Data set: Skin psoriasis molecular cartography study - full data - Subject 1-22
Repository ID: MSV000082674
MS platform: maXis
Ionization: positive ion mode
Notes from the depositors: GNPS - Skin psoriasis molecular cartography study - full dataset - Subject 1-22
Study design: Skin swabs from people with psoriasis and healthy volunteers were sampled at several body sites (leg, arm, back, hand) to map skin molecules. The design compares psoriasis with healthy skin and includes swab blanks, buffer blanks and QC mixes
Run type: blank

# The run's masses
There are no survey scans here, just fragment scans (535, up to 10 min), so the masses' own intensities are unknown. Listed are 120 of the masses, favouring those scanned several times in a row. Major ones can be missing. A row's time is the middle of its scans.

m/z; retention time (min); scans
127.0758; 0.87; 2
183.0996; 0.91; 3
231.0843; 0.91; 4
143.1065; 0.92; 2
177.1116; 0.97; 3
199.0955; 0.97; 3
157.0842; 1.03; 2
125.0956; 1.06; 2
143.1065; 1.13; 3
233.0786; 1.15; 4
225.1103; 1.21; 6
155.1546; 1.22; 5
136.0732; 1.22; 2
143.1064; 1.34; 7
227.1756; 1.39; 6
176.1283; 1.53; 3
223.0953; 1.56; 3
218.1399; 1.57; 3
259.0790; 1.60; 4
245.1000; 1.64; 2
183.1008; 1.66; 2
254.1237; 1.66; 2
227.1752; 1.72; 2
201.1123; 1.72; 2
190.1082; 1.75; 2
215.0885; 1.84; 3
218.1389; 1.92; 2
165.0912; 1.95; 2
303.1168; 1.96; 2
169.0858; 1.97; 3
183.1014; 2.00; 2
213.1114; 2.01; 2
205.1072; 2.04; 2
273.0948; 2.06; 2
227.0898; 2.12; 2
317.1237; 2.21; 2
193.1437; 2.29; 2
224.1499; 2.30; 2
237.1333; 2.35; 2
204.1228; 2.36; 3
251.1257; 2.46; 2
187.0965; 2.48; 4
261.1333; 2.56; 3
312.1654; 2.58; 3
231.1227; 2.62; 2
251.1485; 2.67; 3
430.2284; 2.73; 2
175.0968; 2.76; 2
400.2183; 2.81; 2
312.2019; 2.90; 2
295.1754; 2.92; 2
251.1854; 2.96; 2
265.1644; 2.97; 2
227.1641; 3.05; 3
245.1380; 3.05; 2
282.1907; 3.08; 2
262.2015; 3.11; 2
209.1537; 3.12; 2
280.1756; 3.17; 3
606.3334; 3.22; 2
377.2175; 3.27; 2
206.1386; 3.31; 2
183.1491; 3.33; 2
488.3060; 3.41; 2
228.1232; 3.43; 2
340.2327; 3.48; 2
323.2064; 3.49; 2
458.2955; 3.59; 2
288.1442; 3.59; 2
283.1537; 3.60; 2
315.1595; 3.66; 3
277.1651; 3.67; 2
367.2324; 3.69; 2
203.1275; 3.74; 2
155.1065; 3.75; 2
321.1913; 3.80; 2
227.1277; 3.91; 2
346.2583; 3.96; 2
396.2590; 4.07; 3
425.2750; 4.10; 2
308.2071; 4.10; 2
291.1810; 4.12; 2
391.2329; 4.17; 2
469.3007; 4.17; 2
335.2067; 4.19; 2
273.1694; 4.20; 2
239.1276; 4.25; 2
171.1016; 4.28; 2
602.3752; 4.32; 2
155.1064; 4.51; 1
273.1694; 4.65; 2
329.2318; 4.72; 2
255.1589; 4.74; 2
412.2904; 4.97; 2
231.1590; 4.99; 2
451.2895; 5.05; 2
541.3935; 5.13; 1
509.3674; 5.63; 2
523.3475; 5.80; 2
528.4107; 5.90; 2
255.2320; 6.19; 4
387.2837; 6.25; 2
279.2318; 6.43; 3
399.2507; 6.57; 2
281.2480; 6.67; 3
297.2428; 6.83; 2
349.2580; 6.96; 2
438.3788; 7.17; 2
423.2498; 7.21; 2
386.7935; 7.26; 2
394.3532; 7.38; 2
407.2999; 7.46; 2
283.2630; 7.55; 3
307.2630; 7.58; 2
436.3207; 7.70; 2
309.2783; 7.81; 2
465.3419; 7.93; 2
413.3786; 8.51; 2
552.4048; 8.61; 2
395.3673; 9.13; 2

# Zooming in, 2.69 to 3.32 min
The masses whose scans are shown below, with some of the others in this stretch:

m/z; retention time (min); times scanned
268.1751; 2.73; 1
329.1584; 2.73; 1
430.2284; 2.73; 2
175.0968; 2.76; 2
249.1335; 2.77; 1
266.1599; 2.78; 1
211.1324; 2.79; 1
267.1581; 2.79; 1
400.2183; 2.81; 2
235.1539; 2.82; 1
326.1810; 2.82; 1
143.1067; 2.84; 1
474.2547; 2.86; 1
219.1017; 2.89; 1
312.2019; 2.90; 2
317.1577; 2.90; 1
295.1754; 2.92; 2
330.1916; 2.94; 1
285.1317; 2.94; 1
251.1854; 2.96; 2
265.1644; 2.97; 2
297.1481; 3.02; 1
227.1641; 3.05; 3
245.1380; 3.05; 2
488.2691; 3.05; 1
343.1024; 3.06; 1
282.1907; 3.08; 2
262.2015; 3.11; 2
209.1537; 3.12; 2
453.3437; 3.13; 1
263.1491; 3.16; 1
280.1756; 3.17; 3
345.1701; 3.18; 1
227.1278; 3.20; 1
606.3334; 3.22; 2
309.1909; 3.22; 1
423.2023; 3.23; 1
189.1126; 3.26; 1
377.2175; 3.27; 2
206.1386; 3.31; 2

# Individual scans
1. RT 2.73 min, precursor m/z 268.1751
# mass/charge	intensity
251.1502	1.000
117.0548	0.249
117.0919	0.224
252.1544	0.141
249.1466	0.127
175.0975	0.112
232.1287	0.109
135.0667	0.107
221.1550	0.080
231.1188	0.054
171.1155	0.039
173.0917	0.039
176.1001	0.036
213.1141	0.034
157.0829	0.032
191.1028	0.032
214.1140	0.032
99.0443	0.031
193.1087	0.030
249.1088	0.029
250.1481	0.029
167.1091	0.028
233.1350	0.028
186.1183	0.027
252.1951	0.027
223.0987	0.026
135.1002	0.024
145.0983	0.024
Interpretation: C11H26NO6+; most likely C11H22O6 as [M+NH4]+. No structure assigned.
Peak formulas, by exact mass:
117.0548 C5H9O3+
117.0919 C6H13O2+
175.0975 C8H15O4+
251.1502 C11H23O6+

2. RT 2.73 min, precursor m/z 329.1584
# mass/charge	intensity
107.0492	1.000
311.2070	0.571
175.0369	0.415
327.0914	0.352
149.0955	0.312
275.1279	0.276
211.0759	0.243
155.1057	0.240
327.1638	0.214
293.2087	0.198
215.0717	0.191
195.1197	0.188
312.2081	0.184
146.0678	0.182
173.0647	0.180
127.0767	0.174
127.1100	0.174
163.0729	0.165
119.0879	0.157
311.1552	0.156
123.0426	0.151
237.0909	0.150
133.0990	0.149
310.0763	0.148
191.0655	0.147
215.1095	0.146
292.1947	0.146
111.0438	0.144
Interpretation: Best ion formula, uncertain: C16H25O7+. This scan alone may not settle the call. Some main peaks are unassigned, so the spectrum may be mixed.

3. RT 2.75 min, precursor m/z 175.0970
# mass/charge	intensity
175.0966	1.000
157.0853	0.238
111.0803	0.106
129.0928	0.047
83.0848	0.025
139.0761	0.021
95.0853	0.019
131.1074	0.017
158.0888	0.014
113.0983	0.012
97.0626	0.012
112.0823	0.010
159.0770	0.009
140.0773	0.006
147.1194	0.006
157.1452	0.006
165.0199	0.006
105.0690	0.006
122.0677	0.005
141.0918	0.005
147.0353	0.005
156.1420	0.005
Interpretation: Likely Suberic acid, O=C(O)CCCCCCC(=O)O (C8H14O4, [M+H]+). Likely class: Fatty Acyls.
Ranked candidates for C8H14O4 [M+H]+:
Suberic acid, O=C(O)CCCCCCC(=O)O, p=0.77
not listed, p=0.23
Peak formulas, by exact mass:
83.0848 C6H11+
95.0853 C7H11+
111.0803 C7H11O+
131.1074 C7H15O2+
139.0761 C8H11O2+
157.0853 C8H13O3+
175.0966 C8H15O4+ (precursor)

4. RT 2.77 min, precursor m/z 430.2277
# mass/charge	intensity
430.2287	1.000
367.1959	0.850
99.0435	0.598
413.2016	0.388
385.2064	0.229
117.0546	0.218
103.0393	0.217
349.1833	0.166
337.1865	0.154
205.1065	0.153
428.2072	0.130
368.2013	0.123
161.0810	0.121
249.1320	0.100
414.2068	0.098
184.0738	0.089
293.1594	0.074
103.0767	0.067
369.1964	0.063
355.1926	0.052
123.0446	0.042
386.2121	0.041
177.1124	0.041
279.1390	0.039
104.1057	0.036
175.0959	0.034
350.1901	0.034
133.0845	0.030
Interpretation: C17H36NO11+; most likely C17H32O11 as [M+NH4]+. No structure assigned.
Peak formulas, by exact mass:
99.0435 C5H7O2+
103.0393 C4H7O3+
117.0546 C5H9O3+
123.0446 C7H7O2+
161.0810 C7H13O4+
177.1124 C8H17O4+
205.1065 C9H17O5+
249.1320 C11H21O6+
293.1594 C13H25O7+
337.1865 C15H29O8+
349.1833 C16H29O8+
367.1959 C16H31O9+
385.2064 C16H33O10+
413.2016 C17H33O11+
430.2287 C17H36NO11+ (precursor)

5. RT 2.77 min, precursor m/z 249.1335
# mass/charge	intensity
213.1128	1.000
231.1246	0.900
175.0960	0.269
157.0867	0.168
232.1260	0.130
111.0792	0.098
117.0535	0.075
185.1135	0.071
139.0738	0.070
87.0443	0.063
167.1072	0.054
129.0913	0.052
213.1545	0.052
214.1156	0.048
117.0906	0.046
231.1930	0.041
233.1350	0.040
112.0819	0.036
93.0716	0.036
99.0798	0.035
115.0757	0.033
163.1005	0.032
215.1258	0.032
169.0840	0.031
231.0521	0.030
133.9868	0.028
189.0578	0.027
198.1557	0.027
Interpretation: Tentatively the lipid MG 8:1;O2 (C11H20O6, [M+H]+).
Peak formulas, by exact mass:
87.0443 C4H7O2+
111.0792 C7H11O+
117.0535 C5H9O3+
117.0906 C6H13O2+
129.0913 C7H13O2+
157.0867 C8H13O3+
167.1072 C10H15O2+
175.0960 C8H15O4+
213.1128 C11H17O4+

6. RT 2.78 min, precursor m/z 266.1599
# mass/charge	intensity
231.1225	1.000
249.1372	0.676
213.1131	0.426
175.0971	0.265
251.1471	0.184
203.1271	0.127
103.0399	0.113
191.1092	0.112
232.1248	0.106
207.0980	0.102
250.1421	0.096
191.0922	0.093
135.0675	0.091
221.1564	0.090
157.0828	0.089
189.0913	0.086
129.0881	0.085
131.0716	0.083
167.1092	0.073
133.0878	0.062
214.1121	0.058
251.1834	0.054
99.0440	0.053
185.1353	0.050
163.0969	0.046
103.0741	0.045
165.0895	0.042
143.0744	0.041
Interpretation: Elutes with scan 5, and the two masses fit one molecule, C11H20O6, as [M+H]+ there and [M+NH4]+ here. So this ion is probably C11H24NO6+.
Peak formulas, by exact mass:
99.0440 C5H7O2+
103.0399 C4H7O3+
103.0741 C5H11O2+
163.0969 C7H15O4+
175.0971 C8H15O4+
191.0922 C8H15O5+
203.1271 C10H19O4+
213.1131 C11H17O4+
231.1225 C11H19O5+

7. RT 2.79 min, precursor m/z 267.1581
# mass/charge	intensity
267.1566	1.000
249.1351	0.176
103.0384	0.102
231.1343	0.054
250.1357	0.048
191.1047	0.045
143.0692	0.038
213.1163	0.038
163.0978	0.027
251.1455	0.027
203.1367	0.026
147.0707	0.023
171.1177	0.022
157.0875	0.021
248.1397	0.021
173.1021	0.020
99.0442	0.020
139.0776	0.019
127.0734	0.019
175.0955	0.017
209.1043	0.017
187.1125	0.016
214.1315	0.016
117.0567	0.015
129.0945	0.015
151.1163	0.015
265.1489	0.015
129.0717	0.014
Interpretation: Best ion formula, uncertain: C15H23O4+. This scan alone may not settle the call.

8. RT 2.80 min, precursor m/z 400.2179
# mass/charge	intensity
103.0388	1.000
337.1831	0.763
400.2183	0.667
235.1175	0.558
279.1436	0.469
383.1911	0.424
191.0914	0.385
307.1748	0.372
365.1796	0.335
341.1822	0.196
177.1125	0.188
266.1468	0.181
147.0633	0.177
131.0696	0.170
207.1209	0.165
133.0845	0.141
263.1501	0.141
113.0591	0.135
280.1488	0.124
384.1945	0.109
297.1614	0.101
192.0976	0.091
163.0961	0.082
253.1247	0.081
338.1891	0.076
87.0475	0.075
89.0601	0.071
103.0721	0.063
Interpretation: Best ion formula, uncertain: C16H34NO10+.
Peak formulas, by exact mass:
89.0601 C4H9O2+
103.0388 C4H7O3+
113.0591 C6H9O2+
131.0696 C6H11O3+
133.0845 C6H13O3+
163.0961 C7H15O4+
177.1125 C8H17O4+
191.0914 C8H15O5+
207.1209 C9H19O5+
235.1175 C10H19O6+
263.1501 C12H23O6+
279.1436 C12H23O7+
307.1748 C14H27O7+
337.1831 C15H29O8+
341.1822 C14H29O9+
365.1796 C16H29O9+
383.1911 C16H31O10+
400.2183 C16H34NO10+ (precursor)

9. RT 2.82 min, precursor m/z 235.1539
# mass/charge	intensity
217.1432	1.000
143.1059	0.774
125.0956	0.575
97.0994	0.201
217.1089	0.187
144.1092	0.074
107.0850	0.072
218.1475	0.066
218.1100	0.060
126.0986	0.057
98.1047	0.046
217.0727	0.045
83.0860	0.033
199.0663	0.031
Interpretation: Tentatively the lipid MG 8:0;O (C11H22O5, [M+H]+).
Peak formulas, by exact mass:
107.0850 C8H11+
125.0956 C8H13O+
143.1059 C8H15O2+
217.1432 C11H21O4+

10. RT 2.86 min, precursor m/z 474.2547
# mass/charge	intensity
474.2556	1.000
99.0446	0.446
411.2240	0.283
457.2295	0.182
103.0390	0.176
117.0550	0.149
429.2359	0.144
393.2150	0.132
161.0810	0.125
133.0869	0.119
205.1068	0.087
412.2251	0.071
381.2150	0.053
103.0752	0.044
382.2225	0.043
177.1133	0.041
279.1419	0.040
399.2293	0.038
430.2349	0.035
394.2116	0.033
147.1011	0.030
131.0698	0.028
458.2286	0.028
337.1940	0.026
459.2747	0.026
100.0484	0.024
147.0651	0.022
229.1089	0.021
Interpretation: C19H40NO12+; most likely C19H36O12 as [M+NH4]+. No structure assigned. Likely class: Carboxylic acids and derivatives.
Peak formulas, by exact mass:
99.0446 C5H7O2+
103.0390 C4H7O3+
103.0752 C5H11O2+
117.0550 C5H9O3+
131.0698 C6H11O3+
133.0869 C6H13O3+
147.0651 C6H11O4+
147.1011 C7H15O3+
161.0810 C7H13O4+
177.1133 C8H17O4+
205.1068 C9H17O5+
279.1419 C12H23O7+
411.2240 C18H35O10+
429.2359 C18H37O11+
457.2295 C19H37O12+
474.2556 C19H40NO12+ (precursor)

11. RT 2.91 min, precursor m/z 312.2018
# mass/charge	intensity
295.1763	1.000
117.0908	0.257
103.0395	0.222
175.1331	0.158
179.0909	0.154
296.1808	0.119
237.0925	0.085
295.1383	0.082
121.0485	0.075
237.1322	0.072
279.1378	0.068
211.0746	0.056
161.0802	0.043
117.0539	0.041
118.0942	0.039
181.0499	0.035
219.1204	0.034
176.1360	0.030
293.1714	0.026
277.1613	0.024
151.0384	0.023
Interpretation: C13H30NO7+; most likely C13H26O7 as [M+NH4]+. No structure assigned.
Peak formulas, by exact mass:
103.0395 C4H7O3+
117.0539 C5H9O3+
117.0908 C6H13O2+
121.0485 C4H9O4+
161.0802 C7H13O4+
175.1331 C9H19O3+
179.0909 C7H15O5+
237.1322 C10H21O6+
295.1763 C13H27O7+

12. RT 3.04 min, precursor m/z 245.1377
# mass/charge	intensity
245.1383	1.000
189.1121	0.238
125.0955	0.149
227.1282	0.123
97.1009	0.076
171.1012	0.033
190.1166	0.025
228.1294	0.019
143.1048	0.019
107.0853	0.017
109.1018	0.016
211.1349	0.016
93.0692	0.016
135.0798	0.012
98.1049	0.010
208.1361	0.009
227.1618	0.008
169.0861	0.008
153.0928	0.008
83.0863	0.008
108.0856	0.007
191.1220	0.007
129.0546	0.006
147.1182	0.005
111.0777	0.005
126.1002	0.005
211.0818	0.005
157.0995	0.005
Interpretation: The ion is C12H21O5+.
Peak formulas, by exact mass:
93.0692 C7H9+
97.1009 C7H13+
107.0853 C8H11+
109.1018 C8H13+
125.0955 C8H13O+
135.0798 C9H11O+
171.1012 C9H15O3+
189.1121 C9H17O4+
227.1282 C12H19O4+
245.1383 C12H21O5+ (precursor)

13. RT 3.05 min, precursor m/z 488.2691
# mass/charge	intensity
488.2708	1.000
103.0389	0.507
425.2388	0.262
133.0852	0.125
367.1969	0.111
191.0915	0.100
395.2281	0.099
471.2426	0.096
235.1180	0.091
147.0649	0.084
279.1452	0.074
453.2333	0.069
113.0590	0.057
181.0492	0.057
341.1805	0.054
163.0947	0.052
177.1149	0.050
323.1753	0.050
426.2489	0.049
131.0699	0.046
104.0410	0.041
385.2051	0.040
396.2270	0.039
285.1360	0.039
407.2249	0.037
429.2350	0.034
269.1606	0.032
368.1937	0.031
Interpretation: C20H42NO12+; most likely C20H38O12 as [M+NH4]+. No structure assigned. Likely class: Carboxylic acids and derivatives.
Peak formulas, by exact mass:
103.0389 C4H7O3+
113.0590 C6H9O2+
131.0699 C6H11O3+
133.0852 C6H13O3+
147.0649 C6H11O4+
181.0492 C9H9O4+
191.0915 C8H15O5+
235.1180 C10H19O6+
269.1606 C11H25O7+
279.1452 C12H23O7+
341.1805 C14H29O9+
367.1969 C16H31O9+
368.1937 C15H30NO9+
385.2051 C16H33O10+
395.2281 C18H35O9+
407.2249 C19H35O9+
425.2388 C19H37O10+
429.2350 C18H37O11+
453.2333 C20H37O11+
471.2426 C20H39O12+
488.2708 C20H42NO12+ (precursor)

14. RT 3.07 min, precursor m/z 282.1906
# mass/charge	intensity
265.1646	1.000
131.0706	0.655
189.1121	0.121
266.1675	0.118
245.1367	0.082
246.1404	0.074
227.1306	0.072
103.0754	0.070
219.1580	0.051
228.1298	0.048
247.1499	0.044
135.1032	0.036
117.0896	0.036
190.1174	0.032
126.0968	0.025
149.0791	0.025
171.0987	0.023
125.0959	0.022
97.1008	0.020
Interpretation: C12H28NO6+; most likely C12H24O6 as [M+NH4]+. No structure assigned.
Ranked candidates for C12H24O6 [M+NH4]+:
CC(O)COC(C)COC(C)COC(C)C(=O)O (in silico), p=0.14
not listed, p=0.86
Peak formulas, by exact mass:
103.0754 C5H11O2+
131.0706 C6H11O3+
189.1121 C9H17O4+
219.1580 C11H23O4+
265.1646 C12H25O6+

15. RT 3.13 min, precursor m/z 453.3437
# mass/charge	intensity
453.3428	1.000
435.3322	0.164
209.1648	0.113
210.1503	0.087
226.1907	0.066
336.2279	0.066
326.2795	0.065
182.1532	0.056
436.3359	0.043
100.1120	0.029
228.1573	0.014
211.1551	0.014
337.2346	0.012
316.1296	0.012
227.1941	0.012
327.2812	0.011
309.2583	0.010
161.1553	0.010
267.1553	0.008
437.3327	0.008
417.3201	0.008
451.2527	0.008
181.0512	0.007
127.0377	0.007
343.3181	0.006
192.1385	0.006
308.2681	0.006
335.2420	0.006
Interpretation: The ion is C24H45N4O4+. Likely class: Lactams.
Peak formulas, by exact mass:
100.1120 C6H14N+
182.1532 C11H20NO+
209.1648 C12H21N2O+
210.1503 C12H20NO2+
226.1907 C12H24N3O+
326.2795 C18H36N3O2+
336.2279 C18H30N3O3+
417.3201 C24H41N4O2+
435.3322 C24H43N4O3+
453.3428 C24H45N4O4+ (precursor)

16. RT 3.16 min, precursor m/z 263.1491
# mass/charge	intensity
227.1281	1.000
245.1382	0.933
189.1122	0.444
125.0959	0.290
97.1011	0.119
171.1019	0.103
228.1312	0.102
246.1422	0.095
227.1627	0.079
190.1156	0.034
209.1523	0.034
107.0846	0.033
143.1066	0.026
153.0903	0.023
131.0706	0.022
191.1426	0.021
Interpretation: Tentatively the lipid MG 9:1;O2 (C12H22O6, [M+H]+).
Peak formulas, by exact mass:
97.1011 C7H13+
125.0959 C8H13O+
171.1019 C9H15O3+
189.1122 C9H17O4+
227.1281 C12H19O4+
245.1382 C12H21O5+

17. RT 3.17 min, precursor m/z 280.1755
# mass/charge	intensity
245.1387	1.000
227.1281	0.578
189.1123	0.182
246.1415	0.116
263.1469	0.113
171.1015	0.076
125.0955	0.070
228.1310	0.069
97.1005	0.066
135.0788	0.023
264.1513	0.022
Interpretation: Elutes with scan 16, and together they fit one molecule, C12H22O6, as [M+H]+ there and [M+NH4]+ here. That would make the ion C12H26NO6+.
Peak formulas, by exact mass:
97.1005 C7H13+
125.0955 C8H13O+
171.1015 C9H15O3+
189.1123 C9H17O4+
227.1281 C12H19O4+
245.1387 C12H21O5+
263.1469 C12H23O6+

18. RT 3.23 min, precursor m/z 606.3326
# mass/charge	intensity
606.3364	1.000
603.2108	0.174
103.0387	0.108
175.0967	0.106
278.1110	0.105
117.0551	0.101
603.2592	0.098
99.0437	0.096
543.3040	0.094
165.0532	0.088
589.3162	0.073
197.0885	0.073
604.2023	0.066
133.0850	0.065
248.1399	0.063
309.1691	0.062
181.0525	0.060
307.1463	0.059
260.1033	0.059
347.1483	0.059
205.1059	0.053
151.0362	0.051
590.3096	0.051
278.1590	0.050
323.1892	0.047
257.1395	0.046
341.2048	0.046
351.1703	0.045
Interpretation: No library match. No formula scored well. Small ions: 117.0551 C5H9O3+, 103.0387 C4H7O3+.

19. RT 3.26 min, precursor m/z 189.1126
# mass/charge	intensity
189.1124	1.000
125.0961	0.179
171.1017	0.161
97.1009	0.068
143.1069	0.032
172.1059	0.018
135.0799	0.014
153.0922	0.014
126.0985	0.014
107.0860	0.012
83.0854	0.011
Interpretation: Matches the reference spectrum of Azelaic acid. Formula C9H16O4, ion [M+H]+, structure O=C(O)CCCCCCCC(=O)O. In shorthand, FA 9:1;O2. Compound class: Fatty Acyls.
Peak formulas, by exact mass:
83.0854 C6H11+
97.1009 C7H13+
107.0860 C8H11+
125.0961 C8H13O+
135.0799 C9H11O+
143.1069 C8H15O2+
171.1017 C9H15O3+
189.1124 C9H17O4+ (precursor)

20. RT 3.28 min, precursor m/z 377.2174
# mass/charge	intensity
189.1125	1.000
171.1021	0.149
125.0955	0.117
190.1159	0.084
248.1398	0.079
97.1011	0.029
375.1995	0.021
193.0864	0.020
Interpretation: Elutes with scan 19, and together they fit one molecule, C9H16O4, as [M+H]+ there and [2M+H]+ here. The ion is then C18H33O8+.
Peak formulas, by exact mass:
125.0955 C8H13O+
171.1021 C9H15O3+
189.1125 C9H17O4+

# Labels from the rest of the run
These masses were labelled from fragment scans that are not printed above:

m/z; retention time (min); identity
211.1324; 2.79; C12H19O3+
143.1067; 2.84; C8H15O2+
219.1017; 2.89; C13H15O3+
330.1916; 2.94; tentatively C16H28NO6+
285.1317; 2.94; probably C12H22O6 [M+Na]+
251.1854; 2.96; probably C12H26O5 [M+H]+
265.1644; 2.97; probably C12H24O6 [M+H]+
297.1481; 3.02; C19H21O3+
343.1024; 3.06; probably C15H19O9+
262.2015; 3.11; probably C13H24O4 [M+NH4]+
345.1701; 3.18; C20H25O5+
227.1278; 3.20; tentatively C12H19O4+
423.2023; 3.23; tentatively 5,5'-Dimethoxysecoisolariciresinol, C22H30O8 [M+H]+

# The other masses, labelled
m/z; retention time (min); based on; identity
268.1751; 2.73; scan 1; probably C11H22O6 [M+NH4]+
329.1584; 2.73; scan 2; tentatively C16H25O7+ (the spectrum may be mixed)
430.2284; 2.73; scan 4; probably C17H32O11 [M+NH4]+
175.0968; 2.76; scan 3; likely Suberic acid, C8H14O4 [M+H]+
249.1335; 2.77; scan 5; tentatively MG 8:1;O2, C11H20O6 [M+H]+
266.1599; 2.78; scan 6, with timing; probably [M+NH4]+ of the molecule that gives 249.1335 (tentatively MG 8:1;O2)
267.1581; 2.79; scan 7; tentatively C15H23O4+
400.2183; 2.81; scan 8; tentatively C16H34NO10+
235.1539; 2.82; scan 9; tentatively MG 8:0;O, C11H22O5 [M+H]+
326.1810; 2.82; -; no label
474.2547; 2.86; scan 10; probably C19H36O12 [M+NH4]+
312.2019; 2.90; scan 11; probably C13H26O7 [M+NH4]+
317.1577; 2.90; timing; probably [M+Na]+ of the molecule that gives 312.2019 (C13H26O7)
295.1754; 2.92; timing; probably [M+H]+ of the molecule that gives 312.2019 (C13H26O7)
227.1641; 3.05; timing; probably [M+H-H2O]+ of the molecule that gives 262.2015 (C13H24O4)
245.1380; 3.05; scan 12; C12H21O5+
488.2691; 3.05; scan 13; probably C20H38O12 [M+NH4]+
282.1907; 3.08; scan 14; probably C12H24O6 [M+NH4]+
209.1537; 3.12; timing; probably [M+H-2H2O]+ of the molecule that gives 262.2015 (C13H24O4)
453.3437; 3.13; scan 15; C24H45N4O4+
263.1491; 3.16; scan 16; tentatively MG 9:1;O2, C12H22O6 [M+H]+
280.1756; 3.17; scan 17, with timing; probably [M+NH4]+ of the molecule that gives 263.1491 (tentatively MG 9:1;O2)
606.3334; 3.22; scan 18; no label
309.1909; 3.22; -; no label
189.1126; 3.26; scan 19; putatively Azelaic acid, C9H16O4 [M+H]+
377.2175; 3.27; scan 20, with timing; probably [2M+H]+ of the molecule that gives 189.1126 (putatively Azelaic acid)
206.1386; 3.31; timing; probably [M+NH4]+ of the molecule that gives 189.1126 (putatively Azelaic acid)

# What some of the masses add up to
- At 2.77 min, 2 masses probably come from one molecule, tentatively MG 8:1;O2 (C11H20O6): 249.1335 [M+H]+ and 266.1599 [M+NH4]+.
- At 2.90 min, 3 masses probably come from one molecule, C13H26O7: 312.2019 [M+NH4]+, 295.1754 [M+H]+ and 317.1577 [M+Na]+.
- At 3.11 min, 3 masses probably come from one molecule, C13H24O4: 262.2015 [M+NH4]+, 227.1641 [M+H-H2O]+ and 209.1537 [M+H-2H2O]+.
- At 3.16 min, 2 masses probably come from one molecule, tentatively MG 9:1;O2 (C12H22O6): 263.1491 [M+H]+ and 280.1756 [M+NH4]+.
- At 3.26 min, 3 masses probably come from one molecule, putatively Azelaic acid (C9H16O4): 189.1126 [M+H]+, 206.1386 [M+NH4]+ and 377.2175 [2M+H]+.